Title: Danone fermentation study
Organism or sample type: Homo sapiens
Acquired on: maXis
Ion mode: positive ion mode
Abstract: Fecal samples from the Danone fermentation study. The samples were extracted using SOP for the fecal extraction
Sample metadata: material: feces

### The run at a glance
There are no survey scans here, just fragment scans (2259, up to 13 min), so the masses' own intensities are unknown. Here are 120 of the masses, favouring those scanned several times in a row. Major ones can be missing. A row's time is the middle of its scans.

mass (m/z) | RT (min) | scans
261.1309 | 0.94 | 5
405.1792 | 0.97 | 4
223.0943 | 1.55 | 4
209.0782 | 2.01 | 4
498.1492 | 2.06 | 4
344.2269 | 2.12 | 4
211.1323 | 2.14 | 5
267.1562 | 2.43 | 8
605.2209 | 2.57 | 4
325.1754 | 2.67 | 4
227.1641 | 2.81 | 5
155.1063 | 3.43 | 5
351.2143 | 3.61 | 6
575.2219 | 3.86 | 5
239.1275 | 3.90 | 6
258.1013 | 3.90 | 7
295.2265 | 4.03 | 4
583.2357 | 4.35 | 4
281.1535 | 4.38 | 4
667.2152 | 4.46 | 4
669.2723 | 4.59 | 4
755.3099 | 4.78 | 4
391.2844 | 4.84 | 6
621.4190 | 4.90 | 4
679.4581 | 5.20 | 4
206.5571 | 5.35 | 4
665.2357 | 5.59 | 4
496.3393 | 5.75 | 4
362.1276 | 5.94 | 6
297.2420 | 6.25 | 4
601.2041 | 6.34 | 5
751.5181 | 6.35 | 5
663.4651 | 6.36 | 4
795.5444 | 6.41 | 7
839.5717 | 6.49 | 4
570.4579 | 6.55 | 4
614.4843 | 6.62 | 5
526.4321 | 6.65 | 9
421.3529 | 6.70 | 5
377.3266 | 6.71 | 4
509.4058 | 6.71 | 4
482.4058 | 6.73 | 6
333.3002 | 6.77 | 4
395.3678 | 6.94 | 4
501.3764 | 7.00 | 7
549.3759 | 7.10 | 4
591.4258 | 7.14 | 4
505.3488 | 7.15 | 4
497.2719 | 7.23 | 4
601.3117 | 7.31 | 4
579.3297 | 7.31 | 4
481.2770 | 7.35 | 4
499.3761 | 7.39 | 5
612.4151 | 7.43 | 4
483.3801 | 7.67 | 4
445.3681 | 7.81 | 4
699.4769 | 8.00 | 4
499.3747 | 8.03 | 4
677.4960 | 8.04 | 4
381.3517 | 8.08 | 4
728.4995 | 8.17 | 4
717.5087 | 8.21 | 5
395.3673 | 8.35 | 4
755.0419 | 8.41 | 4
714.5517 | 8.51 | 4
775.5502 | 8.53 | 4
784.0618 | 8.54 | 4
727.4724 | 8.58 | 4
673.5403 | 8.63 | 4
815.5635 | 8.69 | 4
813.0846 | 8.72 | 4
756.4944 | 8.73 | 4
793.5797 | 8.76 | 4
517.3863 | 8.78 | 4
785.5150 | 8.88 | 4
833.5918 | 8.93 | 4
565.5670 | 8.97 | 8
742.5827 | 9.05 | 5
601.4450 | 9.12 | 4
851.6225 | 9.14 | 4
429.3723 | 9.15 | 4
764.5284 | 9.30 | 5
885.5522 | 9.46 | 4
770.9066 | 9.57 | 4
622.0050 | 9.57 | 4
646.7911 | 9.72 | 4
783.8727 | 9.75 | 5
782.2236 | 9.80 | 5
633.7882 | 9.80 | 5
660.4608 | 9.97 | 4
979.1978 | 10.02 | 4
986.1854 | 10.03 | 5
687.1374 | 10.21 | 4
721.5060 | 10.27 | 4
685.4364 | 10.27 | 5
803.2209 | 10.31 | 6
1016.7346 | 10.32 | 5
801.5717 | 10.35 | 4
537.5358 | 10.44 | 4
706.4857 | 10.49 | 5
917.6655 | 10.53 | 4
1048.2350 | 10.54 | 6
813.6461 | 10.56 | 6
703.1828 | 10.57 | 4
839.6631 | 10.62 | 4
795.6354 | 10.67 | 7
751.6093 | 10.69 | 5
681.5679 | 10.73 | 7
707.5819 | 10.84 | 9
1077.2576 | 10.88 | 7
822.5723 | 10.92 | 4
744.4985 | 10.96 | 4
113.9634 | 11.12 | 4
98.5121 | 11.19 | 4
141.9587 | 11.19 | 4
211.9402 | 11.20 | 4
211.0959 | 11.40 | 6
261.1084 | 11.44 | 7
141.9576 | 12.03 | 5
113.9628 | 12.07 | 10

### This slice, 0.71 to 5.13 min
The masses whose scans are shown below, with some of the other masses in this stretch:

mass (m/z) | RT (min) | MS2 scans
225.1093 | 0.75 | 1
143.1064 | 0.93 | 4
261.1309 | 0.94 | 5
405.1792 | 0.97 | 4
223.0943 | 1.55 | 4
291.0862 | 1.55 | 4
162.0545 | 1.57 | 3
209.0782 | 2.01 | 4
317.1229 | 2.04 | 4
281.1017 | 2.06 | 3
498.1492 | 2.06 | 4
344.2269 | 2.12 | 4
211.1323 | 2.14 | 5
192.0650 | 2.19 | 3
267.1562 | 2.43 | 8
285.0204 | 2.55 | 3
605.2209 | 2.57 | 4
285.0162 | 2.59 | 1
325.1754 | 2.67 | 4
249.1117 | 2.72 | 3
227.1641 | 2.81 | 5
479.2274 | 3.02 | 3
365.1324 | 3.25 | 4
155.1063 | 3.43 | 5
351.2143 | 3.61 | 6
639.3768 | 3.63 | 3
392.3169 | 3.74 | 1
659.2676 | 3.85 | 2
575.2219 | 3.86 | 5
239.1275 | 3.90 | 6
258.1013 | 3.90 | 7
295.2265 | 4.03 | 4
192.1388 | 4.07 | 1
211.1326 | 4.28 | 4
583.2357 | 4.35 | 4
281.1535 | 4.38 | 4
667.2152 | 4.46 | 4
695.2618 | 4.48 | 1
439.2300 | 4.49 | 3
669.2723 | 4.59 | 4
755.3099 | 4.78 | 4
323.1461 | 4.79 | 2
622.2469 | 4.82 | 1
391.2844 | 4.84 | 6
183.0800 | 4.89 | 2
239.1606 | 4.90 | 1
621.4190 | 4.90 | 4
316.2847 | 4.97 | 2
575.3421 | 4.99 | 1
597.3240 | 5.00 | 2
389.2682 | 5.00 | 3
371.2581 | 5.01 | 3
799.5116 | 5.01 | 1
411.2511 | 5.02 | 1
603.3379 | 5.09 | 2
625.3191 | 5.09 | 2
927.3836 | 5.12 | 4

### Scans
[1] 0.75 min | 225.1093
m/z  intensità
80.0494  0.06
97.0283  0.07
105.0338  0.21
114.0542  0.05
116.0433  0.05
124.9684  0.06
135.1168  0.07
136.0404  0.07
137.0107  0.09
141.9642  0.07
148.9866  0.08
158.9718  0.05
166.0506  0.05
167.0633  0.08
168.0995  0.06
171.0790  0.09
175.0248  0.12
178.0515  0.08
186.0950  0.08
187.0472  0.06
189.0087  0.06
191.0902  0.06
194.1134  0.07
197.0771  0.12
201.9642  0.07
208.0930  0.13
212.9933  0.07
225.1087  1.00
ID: Tentative composition C10H18NaO4+.

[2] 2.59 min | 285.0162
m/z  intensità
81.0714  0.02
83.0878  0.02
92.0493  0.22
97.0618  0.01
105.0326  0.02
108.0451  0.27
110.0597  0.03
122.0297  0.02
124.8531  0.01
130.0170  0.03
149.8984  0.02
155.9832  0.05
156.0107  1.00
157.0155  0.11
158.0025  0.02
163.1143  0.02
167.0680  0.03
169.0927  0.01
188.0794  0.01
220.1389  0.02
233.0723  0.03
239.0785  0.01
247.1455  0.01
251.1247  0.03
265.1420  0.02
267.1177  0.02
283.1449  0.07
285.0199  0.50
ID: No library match. Formula candidates: C10H9N2O6S+ 0.13. Low-mass fragments fit 92.0493 C6H6N+.

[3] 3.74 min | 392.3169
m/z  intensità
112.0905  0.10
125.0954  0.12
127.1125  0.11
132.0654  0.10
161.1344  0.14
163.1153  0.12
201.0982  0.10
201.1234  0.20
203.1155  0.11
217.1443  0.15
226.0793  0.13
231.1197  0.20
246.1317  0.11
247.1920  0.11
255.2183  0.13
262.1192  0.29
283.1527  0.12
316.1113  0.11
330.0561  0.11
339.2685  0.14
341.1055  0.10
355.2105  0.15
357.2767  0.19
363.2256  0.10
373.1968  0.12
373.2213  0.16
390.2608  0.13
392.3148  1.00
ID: Tentative composition C24H42NO3+.

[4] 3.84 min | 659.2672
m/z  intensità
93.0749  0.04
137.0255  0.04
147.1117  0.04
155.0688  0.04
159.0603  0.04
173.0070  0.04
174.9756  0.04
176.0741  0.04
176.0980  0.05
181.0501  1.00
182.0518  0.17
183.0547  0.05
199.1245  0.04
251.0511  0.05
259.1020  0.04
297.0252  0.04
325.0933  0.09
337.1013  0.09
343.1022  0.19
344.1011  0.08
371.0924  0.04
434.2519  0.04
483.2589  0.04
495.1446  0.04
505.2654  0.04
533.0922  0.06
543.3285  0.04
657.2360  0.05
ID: Likely formula C34H42O13 ([M+H]+, ion C34H43O13+). A better scan would help confirm this.
Peaks: 173.0070 = C6H5O6+; 181.0501 = C9H9O4+; 325.0933 = C15H17O8+; 343.1022 = C15H19O9+

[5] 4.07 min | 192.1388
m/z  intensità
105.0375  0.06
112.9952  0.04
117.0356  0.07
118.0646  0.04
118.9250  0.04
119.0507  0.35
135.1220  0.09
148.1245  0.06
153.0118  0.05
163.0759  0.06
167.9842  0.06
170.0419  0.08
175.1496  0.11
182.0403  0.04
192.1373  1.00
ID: Tentative composition C12H18NO+. A better scan would help confirm this.

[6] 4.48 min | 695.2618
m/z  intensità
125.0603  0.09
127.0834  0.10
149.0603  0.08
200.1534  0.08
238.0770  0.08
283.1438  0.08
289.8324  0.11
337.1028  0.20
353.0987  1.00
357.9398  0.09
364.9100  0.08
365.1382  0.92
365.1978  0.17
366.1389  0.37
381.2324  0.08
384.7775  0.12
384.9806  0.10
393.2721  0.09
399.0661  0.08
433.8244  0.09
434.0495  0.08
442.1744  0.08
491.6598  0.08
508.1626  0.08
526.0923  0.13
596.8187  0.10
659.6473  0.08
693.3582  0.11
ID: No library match. Formula: undetermined. Low-mass fragments fit 125.0603 C7H9O2+.

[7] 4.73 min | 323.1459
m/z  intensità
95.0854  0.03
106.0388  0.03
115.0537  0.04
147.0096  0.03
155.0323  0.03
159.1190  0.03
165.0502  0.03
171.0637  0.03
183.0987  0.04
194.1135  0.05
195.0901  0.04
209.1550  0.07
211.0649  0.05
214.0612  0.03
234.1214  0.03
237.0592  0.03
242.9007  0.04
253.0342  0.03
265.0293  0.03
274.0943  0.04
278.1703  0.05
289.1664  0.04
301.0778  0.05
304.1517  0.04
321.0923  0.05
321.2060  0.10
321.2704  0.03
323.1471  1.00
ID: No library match. Formula: undetermined. Low-mass fragments fit 115.0537 C9H7+, 95.0854 C7H11+.

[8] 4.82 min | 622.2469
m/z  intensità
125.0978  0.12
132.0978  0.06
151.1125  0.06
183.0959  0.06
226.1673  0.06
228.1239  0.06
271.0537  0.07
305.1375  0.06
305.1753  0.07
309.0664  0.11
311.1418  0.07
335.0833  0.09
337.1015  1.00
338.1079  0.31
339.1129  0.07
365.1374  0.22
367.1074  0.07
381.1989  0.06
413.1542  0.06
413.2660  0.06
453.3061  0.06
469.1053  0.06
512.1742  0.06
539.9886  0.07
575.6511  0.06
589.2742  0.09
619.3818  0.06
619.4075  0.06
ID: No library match. Formula candidates: C23H45NO16P+ 0.16.

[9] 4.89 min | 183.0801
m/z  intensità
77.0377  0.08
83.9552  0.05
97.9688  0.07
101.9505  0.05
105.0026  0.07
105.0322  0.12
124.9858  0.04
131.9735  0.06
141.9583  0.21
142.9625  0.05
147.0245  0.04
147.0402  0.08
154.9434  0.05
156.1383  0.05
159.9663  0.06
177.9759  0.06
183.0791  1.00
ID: Composition C13H11O+; not identified further. A better scan would help confirm this.

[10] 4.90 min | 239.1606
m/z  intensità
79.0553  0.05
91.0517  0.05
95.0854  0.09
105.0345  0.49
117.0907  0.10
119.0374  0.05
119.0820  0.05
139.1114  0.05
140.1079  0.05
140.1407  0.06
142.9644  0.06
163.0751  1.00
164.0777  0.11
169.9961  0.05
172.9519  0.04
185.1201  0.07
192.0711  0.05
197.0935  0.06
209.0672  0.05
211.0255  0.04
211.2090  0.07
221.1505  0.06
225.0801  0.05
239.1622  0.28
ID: Tentative composition C12H24NaO3+. The call may need more than this one scan. Some main peaks are unassigned, so the spectrum may be mixed.

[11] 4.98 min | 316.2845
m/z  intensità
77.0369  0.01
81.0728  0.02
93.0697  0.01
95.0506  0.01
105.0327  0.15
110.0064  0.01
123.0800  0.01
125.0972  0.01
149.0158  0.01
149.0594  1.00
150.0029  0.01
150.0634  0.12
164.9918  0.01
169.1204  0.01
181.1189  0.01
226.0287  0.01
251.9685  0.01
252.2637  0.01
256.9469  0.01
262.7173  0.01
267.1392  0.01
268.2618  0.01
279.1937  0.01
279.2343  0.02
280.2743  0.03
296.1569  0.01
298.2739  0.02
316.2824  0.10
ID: Tentative composition C18H38NO3+. A better scan would help confirm this.

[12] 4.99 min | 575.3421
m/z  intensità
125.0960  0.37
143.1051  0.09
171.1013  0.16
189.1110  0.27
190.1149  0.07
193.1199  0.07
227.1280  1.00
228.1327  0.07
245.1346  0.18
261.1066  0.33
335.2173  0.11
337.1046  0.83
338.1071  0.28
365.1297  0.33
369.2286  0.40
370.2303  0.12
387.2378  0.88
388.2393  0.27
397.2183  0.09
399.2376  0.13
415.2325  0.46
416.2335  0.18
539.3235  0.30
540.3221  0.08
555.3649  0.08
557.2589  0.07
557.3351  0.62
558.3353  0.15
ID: Tentative composition C29H51O11+.
Peaks: 125.0960 = C8H13O+; 171.1013 = C9H15O3+; 189.1110 = C9H17O4+; 227.1280 = C12H19O4+; 369.2286 = C20H33O6+; 387.2378 = C20H35O7+; 399.2376 = C21H35O7+; 415.2325 = C21H35O8+; 539.3235 = C29H47O9+

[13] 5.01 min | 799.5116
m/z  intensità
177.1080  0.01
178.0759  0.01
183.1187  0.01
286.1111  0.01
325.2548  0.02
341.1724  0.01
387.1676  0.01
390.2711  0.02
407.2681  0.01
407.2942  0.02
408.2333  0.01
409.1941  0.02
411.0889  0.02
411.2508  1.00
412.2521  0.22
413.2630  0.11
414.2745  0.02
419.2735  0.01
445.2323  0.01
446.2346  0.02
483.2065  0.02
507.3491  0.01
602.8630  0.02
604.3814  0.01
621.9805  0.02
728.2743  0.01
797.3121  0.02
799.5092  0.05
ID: Composition C48H72NaO8+; not identified further. A better scan would help confirm this.

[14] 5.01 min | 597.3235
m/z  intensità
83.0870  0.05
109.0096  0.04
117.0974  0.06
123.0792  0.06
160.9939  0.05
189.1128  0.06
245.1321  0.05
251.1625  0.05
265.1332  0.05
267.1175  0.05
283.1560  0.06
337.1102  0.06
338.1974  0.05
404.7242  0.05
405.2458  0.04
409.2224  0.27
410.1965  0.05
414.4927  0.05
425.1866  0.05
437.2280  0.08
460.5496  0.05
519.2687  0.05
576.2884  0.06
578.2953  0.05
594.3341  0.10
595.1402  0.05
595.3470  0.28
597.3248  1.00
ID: Composition C29H50NaO11+; not identified further. A better scan would help confirm this.

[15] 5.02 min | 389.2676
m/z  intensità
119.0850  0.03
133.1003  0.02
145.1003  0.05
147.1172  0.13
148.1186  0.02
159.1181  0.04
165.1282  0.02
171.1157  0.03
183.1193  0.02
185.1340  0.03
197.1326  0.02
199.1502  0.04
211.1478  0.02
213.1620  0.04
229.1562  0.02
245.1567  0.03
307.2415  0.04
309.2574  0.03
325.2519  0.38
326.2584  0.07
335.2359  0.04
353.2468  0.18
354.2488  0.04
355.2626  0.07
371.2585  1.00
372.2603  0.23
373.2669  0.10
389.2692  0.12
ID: Tentatively 3,12-Diketocholanic acid, CC(CCC(=O)O)C1CCC2C3CCC4CC(=O)CCC4(C)C3CC(=O)C12C or a related isomer (C24H36O4, [M+H]+). Class: Steroids and steroid derivatives.
Peaks: 145.1003 = C11H13+; 147.1172 = C11H15+; 307.2415 = C23H31+; 325.2519 = C23H33O+; 335.2359 = C24H31O+; 353.2468 = C24H33O2+; 371.2585 = C24H35O3+; 389.2692 = precursor
Structure candidates for C24H36O4 [M+H]+, most likely first: 3,12-Diketocholanic acid, CC(CCC(=O)O)C1CCC2C3CCC4CC(=O)CCC4(C)C3CC(=O)C12C 32%; 7,12-Dioxo-5beta-cholan-24-oic acid, CC(CCC(=O)O)C1CCC2C3C(=O)CC4CCCCC4(C)C3CC(=O)C12C 5%; other 63%

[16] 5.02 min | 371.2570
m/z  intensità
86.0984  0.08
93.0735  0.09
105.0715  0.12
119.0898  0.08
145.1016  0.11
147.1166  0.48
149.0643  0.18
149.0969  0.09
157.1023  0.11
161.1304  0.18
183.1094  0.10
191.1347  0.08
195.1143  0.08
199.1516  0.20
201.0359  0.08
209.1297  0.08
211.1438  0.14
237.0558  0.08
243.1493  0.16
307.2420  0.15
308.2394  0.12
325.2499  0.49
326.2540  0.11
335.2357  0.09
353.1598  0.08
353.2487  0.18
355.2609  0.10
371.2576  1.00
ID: Elutes with scan 15, and the two masses fit one molecule, C24H36O4, as [M+H]+ there and [M+H-H2O]+ here. From this scan alone: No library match. Formula: undetermined. Neutral losses: 2 H2O to 335.2357, CH2O2 to 325.2499, CH2O2 + H2O to 307.2420. Low-mass fragments fit 147.1166 C11H15+, 145.1016 C11H13+.

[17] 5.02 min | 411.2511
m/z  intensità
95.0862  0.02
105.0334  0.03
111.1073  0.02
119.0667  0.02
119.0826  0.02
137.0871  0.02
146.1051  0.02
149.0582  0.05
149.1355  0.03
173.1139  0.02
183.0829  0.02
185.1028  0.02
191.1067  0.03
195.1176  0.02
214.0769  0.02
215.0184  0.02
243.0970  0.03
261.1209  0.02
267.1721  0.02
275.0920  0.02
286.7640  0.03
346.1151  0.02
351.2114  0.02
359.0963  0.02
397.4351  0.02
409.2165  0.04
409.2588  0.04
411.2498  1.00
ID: Appears at about the same time as scan 15, and the two masses fit one molecule, C24H36O4, as [M+H]+ there and [M+Na]+ here. The ion is then C24H36NaO4+.

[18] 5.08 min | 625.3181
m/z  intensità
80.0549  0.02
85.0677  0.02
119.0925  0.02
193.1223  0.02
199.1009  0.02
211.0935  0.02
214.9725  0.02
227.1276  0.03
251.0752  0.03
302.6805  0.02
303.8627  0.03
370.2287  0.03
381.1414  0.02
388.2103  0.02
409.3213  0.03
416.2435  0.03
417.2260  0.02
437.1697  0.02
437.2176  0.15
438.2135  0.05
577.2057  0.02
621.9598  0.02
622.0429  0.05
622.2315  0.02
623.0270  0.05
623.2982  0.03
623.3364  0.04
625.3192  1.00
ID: Tentative composition C30H50NaO12+. A better scan would help confirm this.

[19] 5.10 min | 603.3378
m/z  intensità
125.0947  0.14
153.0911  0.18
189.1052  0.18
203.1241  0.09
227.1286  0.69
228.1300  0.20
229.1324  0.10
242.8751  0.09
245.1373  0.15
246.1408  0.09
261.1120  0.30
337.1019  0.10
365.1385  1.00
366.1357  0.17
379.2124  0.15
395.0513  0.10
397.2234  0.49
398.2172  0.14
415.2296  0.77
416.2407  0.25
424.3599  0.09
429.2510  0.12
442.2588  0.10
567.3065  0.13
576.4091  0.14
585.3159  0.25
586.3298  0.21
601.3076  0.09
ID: Composition C30H51O12+; not identified further. A better scan would help confirm this.
Peaks: 153.0911 = C9H13O2+; 227.1286 = C12H19O4+; 245.1373 = C12H21O5+; 261.1120 = C15H17O4+; 379.2124 = C21H31O6+; 397.2234 = C21H33O7+; 415.2296 = C21H35O8+; 416.2407 = C21H36O8+•

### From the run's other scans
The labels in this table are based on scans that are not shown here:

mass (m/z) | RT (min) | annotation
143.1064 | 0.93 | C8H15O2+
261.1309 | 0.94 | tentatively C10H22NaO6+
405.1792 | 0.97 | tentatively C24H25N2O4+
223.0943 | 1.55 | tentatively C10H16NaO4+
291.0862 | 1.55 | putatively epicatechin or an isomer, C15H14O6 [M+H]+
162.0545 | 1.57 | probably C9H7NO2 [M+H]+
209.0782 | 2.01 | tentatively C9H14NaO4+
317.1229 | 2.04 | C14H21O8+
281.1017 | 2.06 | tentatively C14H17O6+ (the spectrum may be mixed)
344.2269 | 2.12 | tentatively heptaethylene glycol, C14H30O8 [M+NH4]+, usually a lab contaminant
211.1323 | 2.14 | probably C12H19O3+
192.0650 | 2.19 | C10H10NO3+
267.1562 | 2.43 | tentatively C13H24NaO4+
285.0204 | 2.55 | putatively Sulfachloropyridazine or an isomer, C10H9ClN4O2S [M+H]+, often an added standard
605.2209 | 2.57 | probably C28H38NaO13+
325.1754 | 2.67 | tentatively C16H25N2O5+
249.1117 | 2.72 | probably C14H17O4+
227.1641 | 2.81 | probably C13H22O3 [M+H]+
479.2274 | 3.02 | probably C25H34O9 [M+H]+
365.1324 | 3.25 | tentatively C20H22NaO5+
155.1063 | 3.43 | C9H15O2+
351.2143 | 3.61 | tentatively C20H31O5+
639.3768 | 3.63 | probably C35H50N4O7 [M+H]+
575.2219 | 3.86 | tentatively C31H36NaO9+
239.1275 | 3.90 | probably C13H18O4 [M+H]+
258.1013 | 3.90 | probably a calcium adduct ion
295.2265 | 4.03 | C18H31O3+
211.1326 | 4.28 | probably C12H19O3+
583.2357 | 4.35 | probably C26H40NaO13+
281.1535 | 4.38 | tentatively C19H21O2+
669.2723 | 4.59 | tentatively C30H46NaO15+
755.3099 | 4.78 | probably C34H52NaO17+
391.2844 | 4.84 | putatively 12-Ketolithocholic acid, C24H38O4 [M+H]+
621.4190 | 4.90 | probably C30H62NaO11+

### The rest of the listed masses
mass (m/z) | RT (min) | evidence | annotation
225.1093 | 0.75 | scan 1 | tentatively C10H18NaO4+
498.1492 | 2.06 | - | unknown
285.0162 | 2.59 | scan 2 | unknown
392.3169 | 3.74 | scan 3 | tentatively C24H42NO3+
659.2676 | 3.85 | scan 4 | probably C34H42O13 [M+H]+
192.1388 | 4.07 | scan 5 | tentatively C12H18NO+
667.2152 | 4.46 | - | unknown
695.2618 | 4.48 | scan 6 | unknown
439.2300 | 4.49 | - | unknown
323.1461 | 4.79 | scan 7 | unknown
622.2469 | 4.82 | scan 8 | unknown
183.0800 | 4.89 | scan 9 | probably C13H11O+
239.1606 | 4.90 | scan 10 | tentatively C12H24NaO3+ (the spectrum may be mixed)
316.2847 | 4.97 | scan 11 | tentatively C18H38NO3+
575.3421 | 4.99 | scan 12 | tentatively C29H51O11+
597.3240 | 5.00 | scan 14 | probably C29H50NaO11+
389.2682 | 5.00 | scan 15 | tentatively 3,12-Diketocholanic acid or an isomer, C24H36O4 [M+H]+
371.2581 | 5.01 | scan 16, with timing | probably [M+H-H2O]+ of the molecule that gives 389.2682 (tentatively 3,12-Diketocholanic acid or an isomer)
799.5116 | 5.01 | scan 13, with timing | probably [2M+Na]+ of the molecule that gives 389.2682 (tentatively 3,12-Diketocholanic acid or an isomer)
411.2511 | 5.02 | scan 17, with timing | probably [M+Na]+ of the molecule that gives 389.2682 (tentatively 3,12-Diketocholanic acid or an isomer)
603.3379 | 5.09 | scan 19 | probably C30H51O12+
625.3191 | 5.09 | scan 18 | tentatively C30H50NaO12+
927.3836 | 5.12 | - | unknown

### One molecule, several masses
- At 5.00 min, 4 masses probably come from one molecule, tentatively 3,12-Diketocholanic acid or an isomer (C24H36O4): 389.2682 [M+H]+, 411.2511 [M+Na]+, 371.2581 [M+H-H2O]+ and 799.5116 [2M+Na]+.